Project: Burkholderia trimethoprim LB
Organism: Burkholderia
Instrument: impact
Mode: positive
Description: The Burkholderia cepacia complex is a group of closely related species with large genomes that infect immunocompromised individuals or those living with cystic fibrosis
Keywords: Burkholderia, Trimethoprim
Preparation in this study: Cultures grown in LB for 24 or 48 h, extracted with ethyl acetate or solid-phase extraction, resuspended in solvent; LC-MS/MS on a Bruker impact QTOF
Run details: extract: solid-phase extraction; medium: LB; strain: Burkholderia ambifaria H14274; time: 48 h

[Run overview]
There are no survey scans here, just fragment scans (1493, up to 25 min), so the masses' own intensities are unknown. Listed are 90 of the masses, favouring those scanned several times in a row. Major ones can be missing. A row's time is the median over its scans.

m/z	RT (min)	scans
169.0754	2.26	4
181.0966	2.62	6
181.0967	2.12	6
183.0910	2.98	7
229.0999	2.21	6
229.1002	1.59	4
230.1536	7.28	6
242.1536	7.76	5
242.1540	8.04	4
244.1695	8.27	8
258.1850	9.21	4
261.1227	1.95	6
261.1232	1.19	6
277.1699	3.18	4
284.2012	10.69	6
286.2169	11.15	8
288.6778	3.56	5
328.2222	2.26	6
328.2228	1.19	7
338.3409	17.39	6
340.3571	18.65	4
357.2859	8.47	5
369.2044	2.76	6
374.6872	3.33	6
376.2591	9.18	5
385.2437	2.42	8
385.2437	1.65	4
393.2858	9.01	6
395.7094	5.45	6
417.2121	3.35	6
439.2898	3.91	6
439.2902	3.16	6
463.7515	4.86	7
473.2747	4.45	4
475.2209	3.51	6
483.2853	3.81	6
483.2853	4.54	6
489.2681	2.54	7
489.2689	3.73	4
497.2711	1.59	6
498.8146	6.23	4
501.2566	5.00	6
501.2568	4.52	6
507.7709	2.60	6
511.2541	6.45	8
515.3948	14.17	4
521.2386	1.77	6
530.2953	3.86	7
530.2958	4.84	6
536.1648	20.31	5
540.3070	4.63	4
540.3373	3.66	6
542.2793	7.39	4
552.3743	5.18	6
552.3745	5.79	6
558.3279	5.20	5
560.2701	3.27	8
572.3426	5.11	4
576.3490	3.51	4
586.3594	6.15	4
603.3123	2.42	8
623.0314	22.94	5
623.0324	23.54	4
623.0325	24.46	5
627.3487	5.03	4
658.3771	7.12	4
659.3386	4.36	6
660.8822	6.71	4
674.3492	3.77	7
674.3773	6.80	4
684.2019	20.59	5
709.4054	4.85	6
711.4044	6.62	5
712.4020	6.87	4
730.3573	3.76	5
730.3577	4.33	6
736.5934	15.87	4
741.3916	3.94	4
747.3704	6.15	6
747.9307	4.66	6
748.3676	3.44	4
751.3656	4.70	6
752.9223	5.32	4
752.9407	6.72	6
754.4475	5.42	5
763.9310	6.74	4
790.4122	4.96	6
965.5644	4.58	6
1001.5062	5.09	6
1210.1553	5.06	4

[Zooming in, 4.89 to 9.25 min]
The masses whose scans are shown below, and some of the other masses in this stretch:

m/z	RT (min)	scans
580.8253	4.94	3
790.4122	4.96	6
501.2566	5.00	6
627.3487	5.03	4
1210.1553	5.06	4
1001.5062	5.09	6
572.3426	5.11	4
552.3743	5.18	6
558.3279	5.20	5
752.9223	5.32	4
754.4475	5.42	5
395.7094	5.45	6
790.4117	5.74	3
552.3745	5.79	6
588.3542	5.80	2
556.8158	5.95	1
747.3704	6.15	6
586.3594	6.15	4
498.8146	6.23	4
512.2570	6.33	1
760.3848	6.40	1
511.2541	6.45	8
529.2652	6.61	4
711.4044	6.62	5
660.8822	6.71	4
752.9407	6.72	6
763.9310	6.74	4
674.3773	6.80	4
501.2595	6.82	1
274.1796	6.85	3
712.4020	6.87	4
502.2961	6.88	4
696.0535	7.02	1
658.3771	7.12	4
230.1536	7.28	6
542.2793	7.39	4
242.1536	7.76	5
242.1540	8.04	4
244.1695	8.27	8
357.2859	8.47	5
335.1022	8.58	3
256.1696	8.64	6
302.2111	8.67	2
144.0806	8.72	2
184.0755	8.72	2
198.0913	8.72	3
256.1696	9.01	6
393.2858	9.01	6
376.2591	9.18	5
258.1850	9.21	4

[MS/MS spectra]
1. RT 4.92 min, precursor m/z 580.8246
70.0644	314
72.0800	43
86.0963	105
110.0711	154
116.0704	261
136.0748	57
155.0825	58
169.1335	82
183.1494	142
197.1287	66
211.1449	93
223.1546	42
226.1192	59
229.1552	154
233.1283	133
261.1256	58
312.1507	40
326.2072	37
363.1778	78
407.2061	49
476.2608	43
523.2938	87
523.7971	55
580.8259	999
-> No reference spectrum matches. No confident formula. Fragments with one fitting formula: 116.0704 C5H10NO2+, 86.0963 C5H12N+, 72.0800 C4H10N+, 70.0644 C4H8N+. Possible markers: 86.0963 (leucine or isoleucine immonium), 70.0644 (proline immonium).

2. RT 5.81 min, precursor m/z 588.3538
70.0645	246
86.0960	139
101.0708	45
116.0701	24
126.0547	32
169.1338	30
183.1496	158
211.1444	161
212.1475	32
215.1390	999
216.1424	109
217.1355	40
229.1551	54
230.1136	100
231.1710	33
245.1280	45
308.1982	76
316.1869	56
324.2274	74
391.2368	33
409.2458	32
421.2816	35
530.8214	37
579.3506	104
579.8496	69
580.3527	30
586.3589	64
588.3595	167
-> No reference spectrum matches. No confident formula. Fragments with one fitting formula: 86.0960 C5H12N+, 70.0645 C4H8N+. Possible markers: 70.0645 (proline immonium).

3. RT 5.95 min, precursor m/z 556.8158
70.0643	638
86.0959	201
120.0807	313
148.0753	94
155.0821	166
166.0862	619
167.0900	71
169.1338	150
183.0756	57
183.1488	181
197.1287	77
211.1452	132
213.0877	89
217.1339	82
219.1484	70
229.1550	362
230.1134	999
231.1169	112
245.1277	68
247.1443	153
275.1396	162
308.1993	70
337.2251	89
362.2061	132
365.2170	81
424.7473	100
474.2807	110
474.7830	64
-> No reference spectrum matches. No confident formula. Fragments with one fitting formula: 120.0807 C8H10N+, 86.0959 C5H12N+, 70.0643 C4H8N+. Possible markers: 120.0807 (phenylalanine immonium), 86.0959 (leucine or isoleucine immonium), 70.0643 (proline immonium).

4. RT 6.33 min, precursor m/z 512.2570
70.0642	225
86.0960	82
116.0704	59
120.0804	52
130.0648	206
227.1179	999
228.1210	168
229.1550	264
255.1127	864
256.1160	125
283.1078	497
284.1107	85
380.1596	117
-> Likely formula C27H34N4O6 ([M+H]+, ion C27H35N4O6+). What was isolated is the M+1 isotope of that ion.

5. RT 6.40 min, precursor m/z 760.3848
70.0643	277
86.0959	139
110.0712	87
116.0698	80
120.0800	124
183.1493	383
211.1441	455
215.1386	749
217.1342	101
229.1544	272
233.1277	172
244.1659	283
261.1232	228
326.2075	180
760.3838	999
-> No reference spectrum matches. No confident formula. Fragments with one fitting formula: 116.0698 C5H10NO2+, 86.0959 C5H12N+, 70.0643 C4H8N+. Possible markers: 86.0959 (leucine or isoleucine immonium), 70.0643 (proline immonium).

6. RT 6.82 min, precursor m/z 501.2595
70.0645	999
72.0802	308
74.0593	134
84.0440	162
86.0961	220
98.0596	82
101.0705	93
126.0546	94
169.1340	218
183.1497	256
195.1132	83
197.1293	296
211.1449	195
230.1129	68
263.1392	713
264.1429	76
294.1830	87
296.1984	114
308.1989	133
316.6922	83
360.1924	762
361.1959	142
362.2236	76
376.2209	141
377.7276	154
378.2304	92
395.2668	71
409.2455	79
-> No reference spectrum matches. Tentative formulas, best first: C27H37N2O7+ 0.11. Fragments with one fitting formula: 101.0705 C4H9N2O+, 86.0961 C5H12N+, 84.0440 C4H6NO+, 74.0593 C3H8NO+, 72.0802 C4H10N+, 70.0645 C4H8N+. Possible markers: 86.0961 (leucine or isoleucine immonium), 84.0440 (glutamate or glutamine fragment), 70.0645 (proline immonium).

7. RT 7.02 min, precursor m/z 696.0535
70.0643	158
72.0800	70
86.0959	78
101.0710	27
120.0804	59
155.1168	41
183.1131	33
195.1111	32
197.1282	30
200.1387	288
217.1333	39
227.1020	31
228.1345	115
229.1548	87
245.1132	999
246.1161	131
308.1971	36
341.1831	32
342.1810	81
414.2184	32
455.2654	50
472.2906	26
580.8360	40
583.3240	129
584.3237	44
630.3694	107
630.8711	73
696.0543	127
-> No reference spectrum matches. No confident formula. Fragments with one fitting formula: 120.0804 C8H10N+, 86.0959 C5H12N+, 72.0800 C4H10N+, 70.0643 C4H8N+. Possible markers: 70.0643 (proline immonium).

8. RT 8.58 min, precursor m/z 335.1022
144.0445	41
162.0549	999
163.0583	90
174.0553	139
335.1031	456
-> Likely formula C19H14N2O4 ([M+H]+, ion C19H15N2O4+).
Ranked candidates for C19H14N2O4 [M+H]+:
O=c1[nH]c2ccccc2c(O)c1Cc1c(O)c2ccccc2[nH]c1=O 0.34
other 0.66
Annotated peaks:
m/z 144.0445 C9H6NO+
m/z 162.0549 C9H8NO2+
m/z 174.0553 C10H8NO2+
m/z 335.1031 C19H15N2O4+ (precursor)

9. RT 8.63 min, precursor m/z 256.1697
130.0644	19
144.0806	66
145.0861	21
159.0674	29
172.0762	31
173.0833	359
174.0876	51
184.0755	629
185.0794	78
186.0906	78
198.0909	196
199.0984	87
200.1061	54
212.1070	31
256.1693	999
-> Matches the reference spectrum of 2-(2-Heptenyl)-3-methyl-4-quinolinol. Formula C17H21NO, ion [M+H]+, structure CCCCC=CCc1[nH]c2ccccc2c(=O)c1C.
Annotated peaks:
m/z 130.0644 C9H8N+
m/z 144.0806 C10H10N+
m/z 172.0762 C11H10NO+
m/z 173.0833 C11H11NO+•
m/z 184.0755 C12H10NO+
m/z 186.0906 C12H12NO+
m/z 198.0909 C13H12NO+
m/z 199.0984 C13H13NO+•
m/z 200.1061 C13H14NO+
m/z 212.1070 C14H14NO+
m/z 256.1693 C17H22NO+ (precursor)

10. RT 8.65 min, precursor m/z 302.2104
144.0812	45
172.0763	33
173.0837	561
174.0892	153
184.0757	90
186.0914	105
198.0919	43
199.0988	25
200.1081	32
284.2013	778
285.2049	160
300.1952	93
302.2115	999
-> Likely formula C19H27NO2 ([M+H]+, ion C19H28NO2+).
Annotated peaks:
m/z 144.0812 C10H10N+
m/z 172.0763 C11H10NO+
m/z 173.0837 C11H11NO+•
m/z 186.0914 C12H12NO+
m/z 200.1081 C13H14NO+
m/z 284.2013 C19H26NO+
m/z 302.2115 C19H28NO2+ (precursor)

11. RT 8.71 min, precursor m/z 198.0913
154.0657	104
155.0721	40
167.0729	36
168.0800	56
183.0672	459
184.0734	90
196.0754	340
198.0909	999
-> Ion formula C13H12NO+; adduct and structure open.
Annotated peaks:
m/z 154.0657 C11H8N+
m/z 168.0800 C12H10N+
m/z 183.0672 C12H9NO+•
m/z 198.0909 C13H12NO+ (precursor)

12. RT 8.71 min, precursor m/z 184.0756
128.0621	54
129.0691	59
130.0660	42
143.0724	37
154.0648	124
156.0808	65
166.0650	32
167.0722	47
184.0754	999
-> Ion formula C12H10NO+; adduct and structure open.
Annotated peaks:
m/z 128.0621 C10H8+•
m/z 129.0691 C10H9+
m/z 130.0660 C9H8N+
m/z 143.0724 C10H9N+•
m/z 154.0648 C11H8N+
m/z 156.0808 C11H10N+
m/z 166.0650 C12H8N+
m/z 167.0722 C12H9N+•
m/z 184.0754 C12H10NO+ (precursor)

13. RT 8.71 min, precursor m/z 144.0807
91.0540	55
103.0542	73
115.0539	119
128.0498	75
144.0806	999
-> Ion formula C10H10N+; adduct and structure open.
Annotated peaks:
m/z 91.0540 C7H7+
m/z 103.0542 C8H7+
m/z 115.0539 C9H7+
m/z 128.0498 C9H6N+
m/z 144.0806 C10H10N+ (precursor)

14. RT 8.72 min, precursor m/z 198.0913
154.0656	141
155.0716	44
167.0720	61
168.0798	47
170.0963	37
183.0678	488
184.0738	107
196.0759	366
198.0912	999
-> Ion formula C13H12NO+; adduct and structure open.
Annotated peaks:
m/z 154.0656 C11H8N+
m/z 167.0720 C12H9N+•
m/z 168.0798 C12H10N+
m/z 170.0963 C12H12N+
m/z 183.0678 C12H9NO+•
m/z 198.0912 C13H12NO+ (precursor)

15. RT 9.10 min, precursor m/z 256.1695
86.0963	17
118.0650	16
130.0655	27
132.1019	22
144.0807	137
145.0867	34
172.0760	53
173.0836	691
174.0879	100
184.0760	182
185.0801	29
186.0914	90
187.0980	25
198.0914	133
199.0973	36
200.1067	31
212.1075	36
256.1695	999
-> Ion formula C17H22NO+; adduct and structure open. Likely class: Quinolines and derivatives.
Annotated peaks:
m/z 144.0807 C10H10N+
m/z 172.0760 C11H10NO+
m/z 173.0836 C11H11NO+•
m/z 184.0760 C12H10NO+
m/z 186.0914 C12H12NO+
m/z 198.0914 C13H12NO+
m/z 200.1067 C13H14NO+
m/z 212.1075 C14H14NO+
m/z 256.1695 C17H22NO+ (precursor)

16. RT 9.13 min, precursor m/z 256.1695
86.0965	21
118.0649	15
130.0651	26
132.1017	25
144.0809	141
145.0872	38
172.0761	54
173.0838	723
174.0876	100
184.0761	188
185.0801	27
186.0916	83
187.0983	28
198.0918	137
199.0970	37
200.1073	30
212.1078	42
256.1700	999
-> Ion formula C17H22NO+; adduct and structure open. Likely class: Quinolines and derivatives.
Annotated peaks:
m/z 144.0809 C10H10N+
m/z 172.0761 C11H10NO+
m/z 173.0838 C11H11NO+•
m/z 184.0761 C12H10NO+
m/z 186.0916 C12H12NO+
m/z 198.0918 C13H12NO+
m/z 200.1073 C13H14NO+
m/z 212.1078 C14H14NO+
m/z 256.1700 C17H22NO+ (precursor)

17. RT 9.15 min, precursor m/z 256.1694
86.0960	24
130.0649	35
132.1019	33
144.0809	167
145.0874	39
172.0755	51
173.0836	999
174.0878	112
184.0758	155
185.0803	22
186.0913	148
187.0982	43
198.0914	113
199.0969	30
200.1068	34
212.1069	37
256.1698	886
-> Putatively 2-(2-Heptenyl)-3-methyl-4-quinolinol (C17H21NO, [M+H]+): CCCCC=CCc1[nH]c2ccccc2c(=O)c1C.
Annotated peaks:
m/z 130.0649 C9H8N+
m/z 144.0809 C10H10N+
m/z 172.0755 C11H10NO+
m/z 173.0836 C11H11NO+•
m/z 184.0758 C12H10NO+
m/z 186.0913 C12H12NO+
m/z 198.0914 C13H12NO+
m/z 200.1068 C13H14NO+
m/z 212.1069 C14H14NO+
m/z 256.1698 C17H22NO+ (precursor)

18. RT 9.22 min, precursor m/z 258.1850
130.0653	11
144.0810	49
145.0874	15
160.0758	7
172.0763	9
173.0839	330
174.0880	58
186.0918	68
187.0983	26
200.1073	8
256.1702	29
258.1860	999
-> Putatively HMHQ (C17H23NO, [M+H]+): CCCCCCCc1nc2ccccc2c(O)c1C.
Annotated peaks:
m/z 130.0653 C9H8N+
m/z 144.0810 C10H10N+
m/z 160.0758 C10H10NO+
m/z 172.0763 C11H10NO+
m/z 173.0839 C11H11NO+•
m/z 186.0918 C12H12NO+
m/z 200.1073 C13H14NO+
m/z 258.1860 C17H24NO+ (precursor)

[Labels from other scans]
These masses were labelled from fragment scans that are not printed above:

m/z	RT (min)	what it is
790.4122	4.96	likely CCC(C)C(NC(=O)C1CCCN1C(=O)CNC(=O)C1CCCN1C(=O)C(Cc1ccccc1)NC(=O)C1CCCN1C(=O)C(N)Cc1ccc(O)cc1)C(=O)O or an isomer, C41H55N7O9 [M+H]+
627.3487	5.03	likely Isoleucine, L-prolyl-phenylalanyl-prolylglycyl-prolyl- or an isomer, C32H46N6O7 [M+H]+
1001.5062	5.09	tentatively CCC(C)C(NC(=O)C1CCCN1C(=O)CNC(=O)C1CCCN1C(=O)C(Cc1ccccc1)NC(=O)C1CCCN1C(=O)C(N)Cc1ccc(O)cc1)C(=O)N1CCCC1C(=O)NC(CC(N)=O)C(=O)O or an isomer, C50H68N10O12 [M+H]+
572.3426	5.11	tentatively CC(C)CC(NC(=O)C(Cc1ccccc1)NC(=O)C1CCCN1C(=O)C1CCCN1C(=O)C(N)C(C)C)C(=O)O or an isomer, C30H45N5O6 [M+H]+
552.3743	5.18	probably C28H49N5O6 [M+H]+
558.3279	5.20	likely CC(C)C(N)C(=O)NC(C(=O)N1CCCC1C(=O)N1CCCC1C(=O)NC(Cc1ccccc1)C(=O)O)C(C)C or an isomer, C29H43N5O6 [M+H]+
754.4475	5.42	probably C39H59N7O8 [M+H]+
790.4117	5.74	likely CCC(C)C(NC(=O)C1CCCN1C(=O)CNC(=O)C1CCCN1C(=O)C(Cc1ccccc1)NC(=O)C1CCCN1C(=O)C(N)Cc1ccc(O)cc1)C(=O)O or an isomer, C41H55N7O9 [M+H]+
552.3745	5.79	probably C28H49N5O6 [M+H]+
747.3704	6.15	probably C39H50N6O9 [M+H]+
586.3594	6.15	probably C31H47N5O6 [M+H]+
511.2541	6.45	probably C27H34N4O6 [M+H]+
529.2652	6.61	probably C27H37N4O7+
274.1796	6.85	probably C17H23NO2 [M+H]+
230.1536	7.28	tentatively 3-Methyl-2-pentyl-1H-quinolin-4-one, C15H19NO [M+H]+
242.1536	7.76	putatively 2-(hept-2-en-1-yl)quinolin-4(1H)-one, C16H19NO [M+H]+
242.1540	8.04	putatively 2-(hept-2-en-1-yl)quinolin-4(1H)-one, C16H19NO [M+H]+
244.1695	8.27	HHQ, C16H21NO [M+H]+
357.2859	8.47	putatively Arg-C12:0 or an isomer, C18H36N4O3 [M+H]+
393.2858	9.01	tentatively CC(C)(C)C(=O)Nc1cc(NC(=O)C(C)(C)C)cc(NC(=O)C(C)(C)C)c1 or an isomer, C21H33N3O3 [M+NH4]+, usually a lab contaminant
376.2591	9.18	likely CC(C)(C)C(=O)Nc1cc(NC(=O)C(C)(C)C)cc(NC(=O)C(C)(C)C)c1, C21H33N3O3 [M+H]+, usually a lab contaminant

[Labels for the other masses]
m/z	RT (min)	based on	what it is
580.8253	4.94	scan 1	not assigned
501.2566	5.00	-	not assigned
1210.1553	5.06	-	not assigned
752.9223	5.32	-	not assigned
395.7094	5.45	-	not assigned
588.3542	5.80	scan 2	not assigned
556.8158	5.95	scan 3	not assigned
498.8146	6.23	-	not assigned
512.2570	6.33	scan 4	perhaps an isotope peak of C27H35N4O6+
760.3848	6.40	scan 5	not assigned
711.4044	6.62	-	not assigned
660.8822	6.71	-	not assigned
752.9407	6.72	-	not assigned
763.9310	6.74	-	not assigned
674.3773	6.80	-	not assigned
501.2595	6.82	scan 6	not assigned
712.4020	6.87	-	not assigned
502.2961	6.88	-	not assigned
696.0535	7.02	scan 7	not assigned
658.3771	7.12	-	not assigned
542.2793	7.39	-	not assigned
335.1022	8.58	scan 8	probably C19H14N2O4 [M+H]+
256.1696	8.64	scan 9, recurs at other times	putatively 2-(2-Heptenyl)-3-methyl-4-quinolinol, C17H21NO [M+H]+ (perhaps background, or a peak's tail)
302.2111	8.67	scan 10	probably C19H27NO2 [M+H]+
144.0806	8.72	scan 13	C10H10N+
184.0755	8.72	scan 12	C12H10NO+
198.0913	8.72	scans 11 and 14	C13H12NO+
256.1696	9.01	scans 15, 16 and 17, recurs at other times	putatively 2-(2-Heptenyl)-3-methyl-4-quinolinol, C17H21NO [M+H]+ (perhaps background, or a peak's tail)
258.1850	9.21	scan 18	putatively HMHQ, C17H23NO [M+H]+